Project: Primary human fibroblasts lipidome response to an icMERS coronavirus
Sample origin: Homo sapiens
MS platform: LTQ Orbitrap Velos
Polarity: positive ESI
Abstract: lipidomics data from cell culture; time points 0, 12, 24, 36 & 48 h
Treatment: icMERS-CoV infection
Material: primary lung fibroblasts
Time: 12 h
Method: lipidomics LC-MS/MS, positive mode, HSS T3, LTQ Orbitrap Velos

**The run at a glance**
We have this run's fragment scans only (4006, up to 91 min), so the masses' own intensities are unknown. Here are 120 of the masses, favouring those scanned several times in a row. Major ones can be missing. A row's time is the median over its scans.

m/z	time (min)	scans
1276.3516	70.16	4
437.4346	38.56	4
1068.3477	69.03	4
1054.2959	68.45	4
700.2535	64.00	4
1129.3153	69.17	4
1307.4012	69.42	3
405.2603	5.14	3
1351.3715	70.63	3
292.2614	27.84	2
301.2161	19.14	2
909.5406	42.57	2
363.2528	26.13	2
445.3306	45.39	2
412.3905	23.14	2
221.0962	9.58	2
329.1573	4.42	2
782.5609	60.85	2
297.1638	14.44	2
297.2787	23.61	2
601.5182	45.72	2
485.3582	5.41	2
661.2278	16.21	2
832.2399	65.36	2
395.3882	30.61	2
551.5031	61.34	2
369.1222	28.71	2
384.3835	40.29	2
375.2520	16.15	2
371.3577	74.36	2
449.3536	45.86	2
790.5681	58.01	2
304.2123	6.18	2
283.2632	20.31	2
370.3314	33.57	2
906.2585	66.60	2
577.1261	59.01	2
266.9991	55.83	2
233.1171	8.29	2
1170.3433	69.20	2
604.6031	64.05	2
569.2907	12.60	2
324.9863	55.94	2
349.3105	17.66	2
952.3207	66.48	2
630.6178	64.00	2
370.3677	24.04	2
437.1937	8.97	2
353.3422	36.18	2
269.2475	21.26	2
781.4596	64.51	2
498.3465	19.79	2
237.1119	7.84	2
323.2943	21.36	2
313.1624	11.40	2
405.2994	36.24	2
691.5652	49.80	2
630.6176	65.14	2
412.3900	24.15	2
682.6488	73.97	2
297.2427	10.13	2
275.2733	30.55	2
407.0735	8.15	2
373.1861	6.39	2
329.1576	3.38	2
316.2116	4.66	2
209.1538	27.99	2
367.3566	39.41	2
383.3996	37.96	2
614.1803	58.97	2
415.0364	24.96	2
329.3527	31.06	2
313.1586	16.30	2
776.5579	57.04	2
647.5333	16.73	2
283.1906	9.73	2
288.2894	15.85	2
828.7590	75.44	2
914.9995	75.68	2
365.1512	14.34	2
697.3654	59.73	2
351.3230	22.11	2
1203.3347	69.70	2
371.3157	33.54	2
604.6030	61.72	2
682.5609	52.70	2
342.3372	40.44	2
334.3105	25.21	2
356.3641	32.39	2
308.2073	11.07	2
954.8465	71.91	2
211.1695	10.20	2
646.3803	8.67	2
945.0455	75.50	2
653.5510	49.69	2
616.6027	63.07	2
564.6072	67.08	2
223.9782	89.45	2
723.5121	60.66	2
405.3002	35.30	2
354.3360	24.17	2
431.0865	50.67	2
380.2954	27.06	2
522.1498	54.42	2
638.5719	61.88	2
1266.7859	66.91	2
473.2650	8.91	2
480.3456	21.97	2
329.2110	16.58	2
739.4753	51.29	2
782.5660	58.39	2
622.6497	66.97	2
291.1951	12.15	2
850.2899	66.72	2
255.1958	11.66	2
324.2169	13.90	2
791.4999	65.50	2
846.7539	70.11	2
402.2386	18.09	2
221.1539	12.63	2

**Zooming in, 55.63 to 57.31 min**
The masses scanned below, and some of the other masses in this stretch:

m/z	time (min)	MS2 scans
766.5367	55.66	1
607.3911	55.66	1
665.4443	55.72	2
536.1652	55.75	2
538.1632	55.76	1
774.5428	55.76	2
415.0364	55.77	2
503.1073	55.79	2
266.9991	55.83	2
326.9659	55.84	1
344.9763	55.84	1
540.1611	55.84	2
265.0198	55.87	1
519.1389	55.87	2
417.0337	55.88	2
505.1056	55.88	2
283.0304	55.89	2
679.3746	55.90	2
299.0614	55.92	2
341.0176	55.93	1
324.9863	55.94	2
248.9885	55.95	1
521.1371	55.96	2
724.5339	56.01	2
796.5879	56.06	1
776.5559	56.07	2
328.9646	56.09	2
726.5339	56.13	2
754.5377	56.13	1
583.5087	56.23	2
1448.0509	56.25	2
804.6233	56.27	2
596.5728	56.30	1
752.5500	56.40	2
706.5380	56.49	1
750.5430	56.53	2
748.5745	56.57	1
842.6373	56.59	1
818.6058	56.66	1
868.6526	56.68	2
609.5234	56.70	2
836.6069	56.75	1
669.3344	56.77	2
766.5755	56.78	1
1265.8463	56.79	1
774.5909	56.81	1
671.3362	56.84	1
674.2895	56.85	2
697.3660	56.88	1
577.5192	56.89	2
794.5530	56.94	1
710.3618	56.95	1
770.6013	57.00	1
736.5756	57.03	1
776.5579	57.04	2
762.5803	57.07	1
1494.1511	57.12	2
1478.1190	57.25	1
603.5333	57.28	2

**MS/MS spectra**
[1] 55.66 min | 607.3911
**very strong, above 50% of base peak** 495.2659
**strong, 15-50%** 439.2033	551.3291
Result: Ion C38H56O4P+, likely [M+H]+ of C38H55O4P; structure open. Confidence 0.88. Likely class: Organic phosphoric acids and derivatives.
Chance of each structure for C38H55O4P [M+H]+:
  CC(C)(C)c1ccc(OP(=O)(Oc2ccc(C(C)(C)C)cc2C(C)(C)C)Oc2ccc(C(C)(C)C)cc2C(C)(C)C)cc1 (in silico) (16%)
  (2-tert-butylphenyl) bis(2,4-ditert-butylphenyl) phosphate, CC(C)(C)c1ccc(OP(=O)(Oc2ccccc2C(C)(C)C)Oc2ccc(C(C)(C)C)cc2C(C)(C)C)c(C(C)(C)C)c1 (4%)
  none of these (80%)
Assigned peaks:
  m/z 439.2033 C26H32O4P+
  m/z 495.2659 C30H40O4P+
  m/z 551.3291 C34H48O4P+ (loss of C4H8)

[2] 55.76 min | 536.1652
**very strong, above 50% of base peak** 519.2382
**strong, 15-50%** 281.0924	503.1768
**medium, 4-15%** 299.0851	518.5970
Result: Reads as siloxane background ion. A better scan would help confirm this. Confidence 0.93.

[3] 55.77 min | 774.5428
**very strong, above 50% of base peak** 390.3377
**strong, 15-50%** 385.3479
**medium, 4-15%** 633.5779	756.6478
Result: Tentatively the lipid PE 40:6 (C45H78NO8P, [M+H-H2O]+). Confidence 0.51.
Assigned peaks:
  m/z 385.3479 C27H45O+
  m/z 390.3377 C25H44NO2+

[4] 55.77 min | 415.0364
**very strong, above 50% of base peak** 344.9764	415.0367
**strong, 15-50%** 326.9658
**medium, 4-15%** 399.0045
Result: Reads as inorganic or metal-containing ion. Confidence 0.80.

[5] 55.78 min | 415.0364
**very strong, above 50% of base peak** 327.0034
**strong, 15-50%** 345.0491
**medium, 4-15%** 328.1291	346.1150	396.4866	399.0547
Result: Reads as inorganic or metal-containing ion. A better scan would help confirm this. Confidence 0.78.

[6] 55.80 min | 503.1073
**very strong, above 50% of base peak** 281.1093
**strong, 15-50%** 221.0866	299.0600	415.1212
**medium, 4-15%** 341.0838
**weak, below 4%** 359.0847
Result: Reads as siloxane background ion. A better scan would help confirm this. Confidence 0.93.

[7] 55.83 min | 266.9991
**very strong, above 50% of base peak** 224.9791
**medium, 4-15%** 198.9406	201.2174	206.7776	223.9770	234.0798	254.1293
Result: Reads as inorganic or metal-containing ion. Confidence 0.65.

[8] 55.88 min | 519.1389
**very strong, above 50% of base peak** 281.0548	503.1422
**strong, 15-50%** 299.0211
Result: Reads as siloxane background ion. A better scan would help confirm this. Confidence 0.93.

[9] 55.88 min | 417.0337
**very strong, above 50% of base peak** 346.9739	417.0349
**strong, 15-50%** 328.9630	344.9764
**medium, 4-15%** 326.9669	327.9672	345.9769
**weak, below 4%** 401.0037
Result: Reads as inorganic or metal-containing ion. Confidence 0.80.

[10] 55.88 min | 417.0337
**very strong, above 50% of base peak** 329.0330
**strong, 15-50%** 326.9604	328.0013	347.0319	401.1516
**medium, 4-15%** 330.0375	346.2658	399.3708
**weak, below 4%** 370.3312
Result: Reads as inorganic or metal-containing ion. A better scan would help confirm this. Confidence 0.78.

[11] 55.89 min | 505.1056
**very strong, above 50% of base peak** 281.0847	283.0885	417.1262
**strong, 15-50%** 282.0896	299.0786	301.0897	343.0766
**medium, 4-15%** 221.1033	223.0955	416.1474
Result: Reads as siloxane background ion. A better scan would help confirm this. Confidence 0.93.

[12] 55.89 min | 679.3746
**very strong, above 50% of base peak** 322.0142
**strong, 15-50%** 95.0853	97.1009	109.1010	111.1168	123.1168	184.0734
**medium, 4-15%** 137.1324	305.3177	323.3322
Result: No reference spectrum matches. Tentative formulas, best first: C42H51N2O6+, score 0.14. Small ions: 137.1324 C10H17+, 123.1168 C9H15+, 111.1168 C8H15+, 109.1010 C8H13+, 97.1009 C7H13+, 95.0853 C7H11+.

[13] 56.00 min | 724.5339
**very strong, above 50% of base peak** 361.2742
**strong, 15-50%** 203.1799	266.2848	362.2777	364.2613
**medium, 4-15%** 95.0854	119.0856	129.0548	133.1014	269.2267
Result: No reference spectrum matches. Tentative formulas, best first: C41H74NO9+, score 0.47; C39H75NNaO9+, score 0.22. Small ions: 133.1014 C10H13+, 129.0548 C6H9O3+, 119.0856 C9H11+, 95.0854 C7H11+.

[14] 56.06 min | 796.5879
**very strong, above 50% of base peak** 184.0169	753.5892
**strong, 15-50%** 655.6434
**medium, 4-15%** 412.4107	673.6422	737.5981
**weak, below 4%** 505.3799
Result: Ion formula probably C45H83NO8P+.

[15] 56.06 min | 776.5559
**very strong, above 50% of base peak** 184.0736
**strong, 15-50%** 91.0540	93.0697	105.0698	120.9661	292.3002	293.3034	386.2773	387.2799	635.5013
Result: Formula only (level 4): ion C45H79NO7P+; adduct uncertain.
Assigned peaks:
  m/z 91.0540 C7H7+
  m/z 93.0697 C7H9+
  m/z 105.0698 C8H9+
  m/z 184.0736 C5H15NO4P+
  m/z 292.3002 C20H38N+

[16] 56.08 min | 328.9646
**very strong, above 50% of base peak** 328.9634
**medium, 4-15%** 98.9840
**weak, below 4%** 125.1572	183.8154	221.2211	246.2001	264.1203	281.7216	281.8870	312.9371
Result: Reads as inorganic or metal-containing ion. Confidence 0.65.

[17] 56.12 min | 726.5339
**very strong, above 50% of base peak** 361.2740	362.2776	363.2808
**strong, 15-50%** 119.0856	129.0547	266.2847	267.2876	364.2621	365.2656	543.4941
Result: Ion formula probably C41H75NO7P+. The selected precursor is its M+2 isotope peak. Confidence 0.84.

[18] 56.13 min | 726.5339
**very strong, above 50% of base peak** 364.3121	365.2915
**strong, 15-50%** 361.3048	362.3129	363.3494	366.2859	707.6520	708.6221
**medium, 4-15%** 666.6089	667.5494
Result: Ion formula probably C41H75NO7P+. The selected precursor is its M+2 isotope peak. Confidence 0.72.

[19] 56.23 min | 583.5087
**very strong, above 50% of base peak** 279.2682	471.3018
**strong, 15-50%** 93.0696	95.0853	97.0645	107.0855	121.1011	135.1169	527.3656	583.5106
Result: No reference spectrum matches. No confident formula. Small ions: 135.1169 C10H15+, 121.1011 C9H13+, 107.0855 C8H11+, 97.0645 C6H9O+, 95.0853 C7H11+, 93.0696 C7H9+.

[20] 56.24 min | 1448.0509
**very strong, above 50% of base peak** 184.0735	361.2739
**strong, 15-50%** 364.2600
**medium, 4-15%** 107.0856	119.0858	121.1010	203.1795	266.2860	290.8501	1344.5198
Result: Tentatively the lipid PE O-36:5 (C41H74NO7P, [2M+H]+). Another ion of the same compound would help confirm this. Confidence 0.52.
Assigned peaks:
  m/z 107.0856 C8H11+
  m/z 119.0858 C9H11+
  m/z 121.1010 C9H13+
  m/z 184.0735 C5H15NO4P+
  m/z 203.1795 C15H23+
  m/z 361.2739 C23H37O3+
  m/z 364.2600 C18H39NO4P+

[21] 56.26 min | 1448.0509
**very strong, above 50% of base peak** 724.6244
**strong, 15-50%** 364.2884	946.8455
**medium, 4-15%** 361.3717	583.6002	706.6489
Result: The ion is C82H149N2O14P2+. Another ion of the same compound would help confirm this. Much of the strong signal is not assigned to this ion.

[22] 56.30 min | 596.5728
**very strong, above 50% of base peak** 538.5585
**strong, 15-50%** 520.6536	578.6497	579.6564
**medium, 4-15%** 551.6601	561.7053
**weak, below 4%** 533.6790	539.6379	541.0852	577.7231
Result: Reads as inorganic or metal-containing ion. Confidence 0.65.

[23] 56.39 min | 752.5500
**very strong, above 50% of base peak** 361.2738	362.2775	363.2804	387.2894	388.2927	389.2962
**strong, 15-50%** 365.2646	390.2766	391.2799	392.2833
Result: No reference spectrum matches. No confident formula.

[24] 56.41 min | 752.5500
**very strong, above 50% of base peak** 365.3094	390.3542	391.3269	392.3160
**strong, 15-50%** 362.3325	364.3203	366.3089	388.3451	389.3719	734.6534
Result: Ion formula probably C43H77NO7P+. The selected precursor is its M+2 isotope peak.

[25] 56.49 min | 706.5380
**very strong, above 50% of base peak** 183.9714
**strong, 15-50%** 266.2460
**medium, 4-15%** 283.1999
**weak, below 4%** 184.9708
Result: Ion formula probably C38H77NO8P+. A better scan would help confirm this. Much of the strong signal is not assigned to this ion.

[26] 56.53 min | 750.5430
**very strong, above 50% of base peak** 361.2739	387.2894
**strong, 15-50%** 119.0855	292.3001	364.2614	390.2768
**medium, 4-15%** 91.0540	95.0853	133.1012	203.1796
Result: The ion is C43H77NO7P+. Confidence 1.00. Likely class: Glycerophospholipids.
Assigned peaks:
  m/z 91.0540 C7H7+
  m/z 95.0853 C7H11+
  m/z 119.0855 C9H11+
  m/z 133.1012 C10H13+
  m/z 203.1796 C15H23+
  m/z 292.3001 C20H38N+
  m/z 361.2739 C23H37O3+
  m/z 364.2614 C18H39NO4P+
  m/z 387.2894 C25H39O3+
  m/z 390.2768 C20H41NO4P+

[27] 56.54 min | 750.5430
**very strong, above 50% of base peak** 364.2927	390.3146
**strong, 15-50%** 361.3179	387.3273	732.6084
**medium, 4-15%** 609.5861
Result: The ion is C43H77NO7P+. Confidence 0.98. Likely class: Glycerophospholipids. A better scan would help confirm this.
Assigned peaks:
  m/z 387.3273 C26H43O2+

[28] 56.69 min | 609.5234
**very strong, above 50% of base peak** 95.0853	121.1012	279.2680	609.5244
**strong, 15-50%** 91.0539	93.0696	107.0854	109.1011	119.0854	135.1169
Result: Ion formula probably C41H69O3+. Another ion of the same compound would help confirm this. Confidence 0.61.
Assigned peaks:
  m/z 91.0539 C7H7+
  m/z 93.0696 C7H9+
  m/z 95.0853 C7H11+
  m/z 107.0854 C8H11+
  m/z 109.1011 C8H13+
  m/z 119.0854 C9H11+
  m/z 121.1012 C9H13+
  m/z 135.1169 C10H15+
  m/z 279.2680 C19H35O+
  m/z 609.5244 precursor

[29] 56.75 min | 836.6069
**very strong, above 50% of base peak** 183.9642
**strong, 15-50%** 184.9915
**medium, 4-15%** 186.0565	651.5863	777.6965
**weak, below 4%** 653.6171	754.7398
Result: Ion formula probably C48H85NO8P+. The selected precursor is its M+2 isotope peak. Confidence 0.52.

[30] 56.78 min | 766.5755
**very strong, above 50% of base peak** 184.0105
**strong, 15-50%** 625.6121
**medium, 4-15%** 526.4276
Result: Ion formula probably C44H81NO7P+. A better scan would help confirm this. Much of the strong signal is not assigned to this ion.

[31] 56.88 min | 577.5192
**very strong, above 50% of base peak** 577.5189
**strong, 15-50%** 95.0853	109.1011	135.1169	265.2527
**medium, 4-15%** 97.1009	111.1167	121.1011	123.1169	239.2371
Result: The ion is C37H69O4+. Confidence 1.00. Likely class: Glycerolipids.
Assigned peaks:
  m/z 95.0853 C7H11+
  m/z 97.1009 C7H13+
  m/z 109.1011 C8H13+
  m/z 111.1167 C8H15+
  m/z 121.1011 C9H13+
  m/z 123.1169 C9H15+
  m/z 135.1169 C10H15+
  m/z 239.2371 C16H31O+
  m/z 265.2527 C18H33O+
  m/z 577.5189 precursor

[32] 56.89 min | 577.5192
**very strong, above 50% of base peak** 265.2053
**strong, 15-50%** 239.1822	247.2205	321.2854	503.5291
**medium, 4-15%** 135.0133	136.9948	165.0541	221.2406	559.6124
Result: The ion is C37H69O4+. A better scan would help confirm this.

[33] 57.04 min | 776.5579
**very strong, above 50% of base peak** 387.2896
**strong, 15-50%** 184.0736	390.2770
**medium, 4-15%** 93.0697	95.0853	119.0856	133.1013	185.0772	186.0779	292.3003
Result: The ion is C45H79NO7P+. Confidence 1.00.
Assigned peaks:
  m/z 93.0697 C7H9+
  m/z 95.0853 C7H11+
  m/z 119.0856 C9H11+
  m/z 133.1013 C10H13+
  m/z 184.0736 C5H15NO4P+
  m/z 292.3003 C20H38N+
  m/z 387.2896 C25H39O3+
  m/z 390.2770 C20H41NO4P+

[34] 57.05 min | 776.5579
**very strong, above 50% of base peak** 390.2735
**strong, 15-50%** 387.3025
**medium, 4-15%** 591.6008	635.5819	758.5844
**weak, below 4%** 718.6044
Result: The ion is C45H79NO7P+. A better scan would help confirm this.

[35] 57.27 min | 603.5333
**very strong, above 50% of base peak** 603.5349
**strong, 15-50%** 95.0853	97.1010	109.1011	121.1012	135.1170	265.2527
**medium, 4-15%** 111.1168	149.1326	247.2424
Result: Ion C39H71O4+, likely [M+H-H2O]+ of C39H72O5; structure open. Confidence 0.96. Likely class: Glycerolipids.
Assigned peaks:
  m/z 95.0853 C7H11+
  m/z 97.1010 C7H13+
  m/z 109.1011 C8H13+
  m/z 111.1168 C8H15+
  m/z 121.1012 C9H13+
  m/z 135.1170 C10H15+
  m/z 149.1326 C11H17+
  m/z 247.2424 C18H31+
  m/z 265.2527 C18H33O+
  m/z 603.5349 precursor

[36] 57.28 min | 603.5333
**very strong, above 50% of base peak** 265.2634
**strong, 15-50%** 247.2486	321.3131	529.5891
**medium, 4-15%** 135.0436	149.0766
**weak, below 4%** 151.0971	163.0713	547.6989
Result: The ion is C39H71O4+. A better scan would help confirm this. Much of the strong signal is not assigned to this ion.

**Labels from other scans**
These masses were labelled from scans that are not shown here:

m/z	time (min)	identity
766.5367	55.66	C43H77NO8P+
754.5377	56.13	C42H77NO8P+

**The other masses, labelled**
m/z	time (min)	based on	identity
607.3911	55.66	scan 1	probably C38H55O4P [M+H]+
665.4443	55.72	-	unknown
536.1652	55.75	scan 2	probably a siloxane background ion
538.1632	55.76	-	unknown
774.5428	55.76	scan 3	tentatively PE 40:6, C45H78NO8P [M+H-H2O]+
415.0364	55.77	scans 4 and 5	probably an inorganic or metal-containing ion
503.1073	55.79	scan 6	probably a siloxane background ion
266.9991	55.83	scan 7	probably an inorganic or metal-containing ion
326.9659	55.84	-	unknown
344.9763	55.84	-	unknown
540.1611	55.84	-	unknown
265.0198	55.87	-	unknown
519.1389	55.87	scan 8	probably a siloxane background ion
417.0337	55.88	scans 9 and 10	probably an inorganic or metal-containing ion
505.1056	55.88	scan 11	probably a siloxane background ion
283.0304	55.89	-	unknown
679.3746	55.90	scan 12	unknown
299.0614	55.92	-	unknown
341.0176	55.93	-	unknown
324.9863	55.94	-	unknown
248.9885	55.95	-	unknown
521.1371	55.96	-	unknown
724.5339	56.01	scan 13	unknown
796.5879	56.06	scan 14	tentatively C45H83NO8P+
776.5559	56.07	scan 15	C45H79NO7P+
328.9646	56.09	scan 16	probably an inorganic or metal-containing ion
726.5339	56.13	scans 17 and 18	perhaps an isotope peak of C41H75NO7P+
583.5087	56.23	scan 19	unknown
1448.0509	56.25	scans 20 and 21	tentatively PE O-36:5, C41H74NO7P [2M+H]+
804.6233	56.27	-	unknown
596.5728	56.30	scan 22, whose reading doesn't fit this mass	unknown
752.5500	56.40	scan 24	perhaps an isotope peak of C43H77NO7P+
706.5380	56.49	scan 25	tentatively C38H77NO8P+ (the spectrum may be mixed)
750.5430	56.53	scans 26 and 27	C43H77NO7P+
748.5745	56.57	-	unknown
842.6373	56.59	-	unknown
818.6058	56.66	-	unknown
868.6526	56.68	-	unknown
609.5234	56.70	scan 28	tentatively C41H69O3+
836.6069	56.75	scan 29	perhaps an isotope peak of C48H85NO8P+
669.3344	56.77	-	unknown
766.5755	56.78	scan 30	tentatively C44H81NO7P+ (the spectrum may be mixed)
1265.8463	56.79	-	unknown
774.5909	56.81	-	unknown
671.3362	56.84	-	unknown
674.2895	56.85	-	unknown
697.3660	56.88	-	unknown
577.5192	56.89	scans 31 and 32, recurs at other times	C37H69O4+ (perhaps background, or a peak's tail)
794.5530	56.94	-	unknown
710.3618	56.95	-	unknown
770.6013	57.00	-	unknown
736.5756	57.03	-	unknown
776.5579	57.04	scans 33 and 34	C45H79NO7P+
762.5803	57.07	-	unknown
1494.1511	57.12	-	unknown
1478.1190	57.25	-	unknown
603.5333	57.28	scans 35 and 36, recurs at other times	probably C39H72O5 [M+H-H2O]+ (perhaps background, or a peak's tail)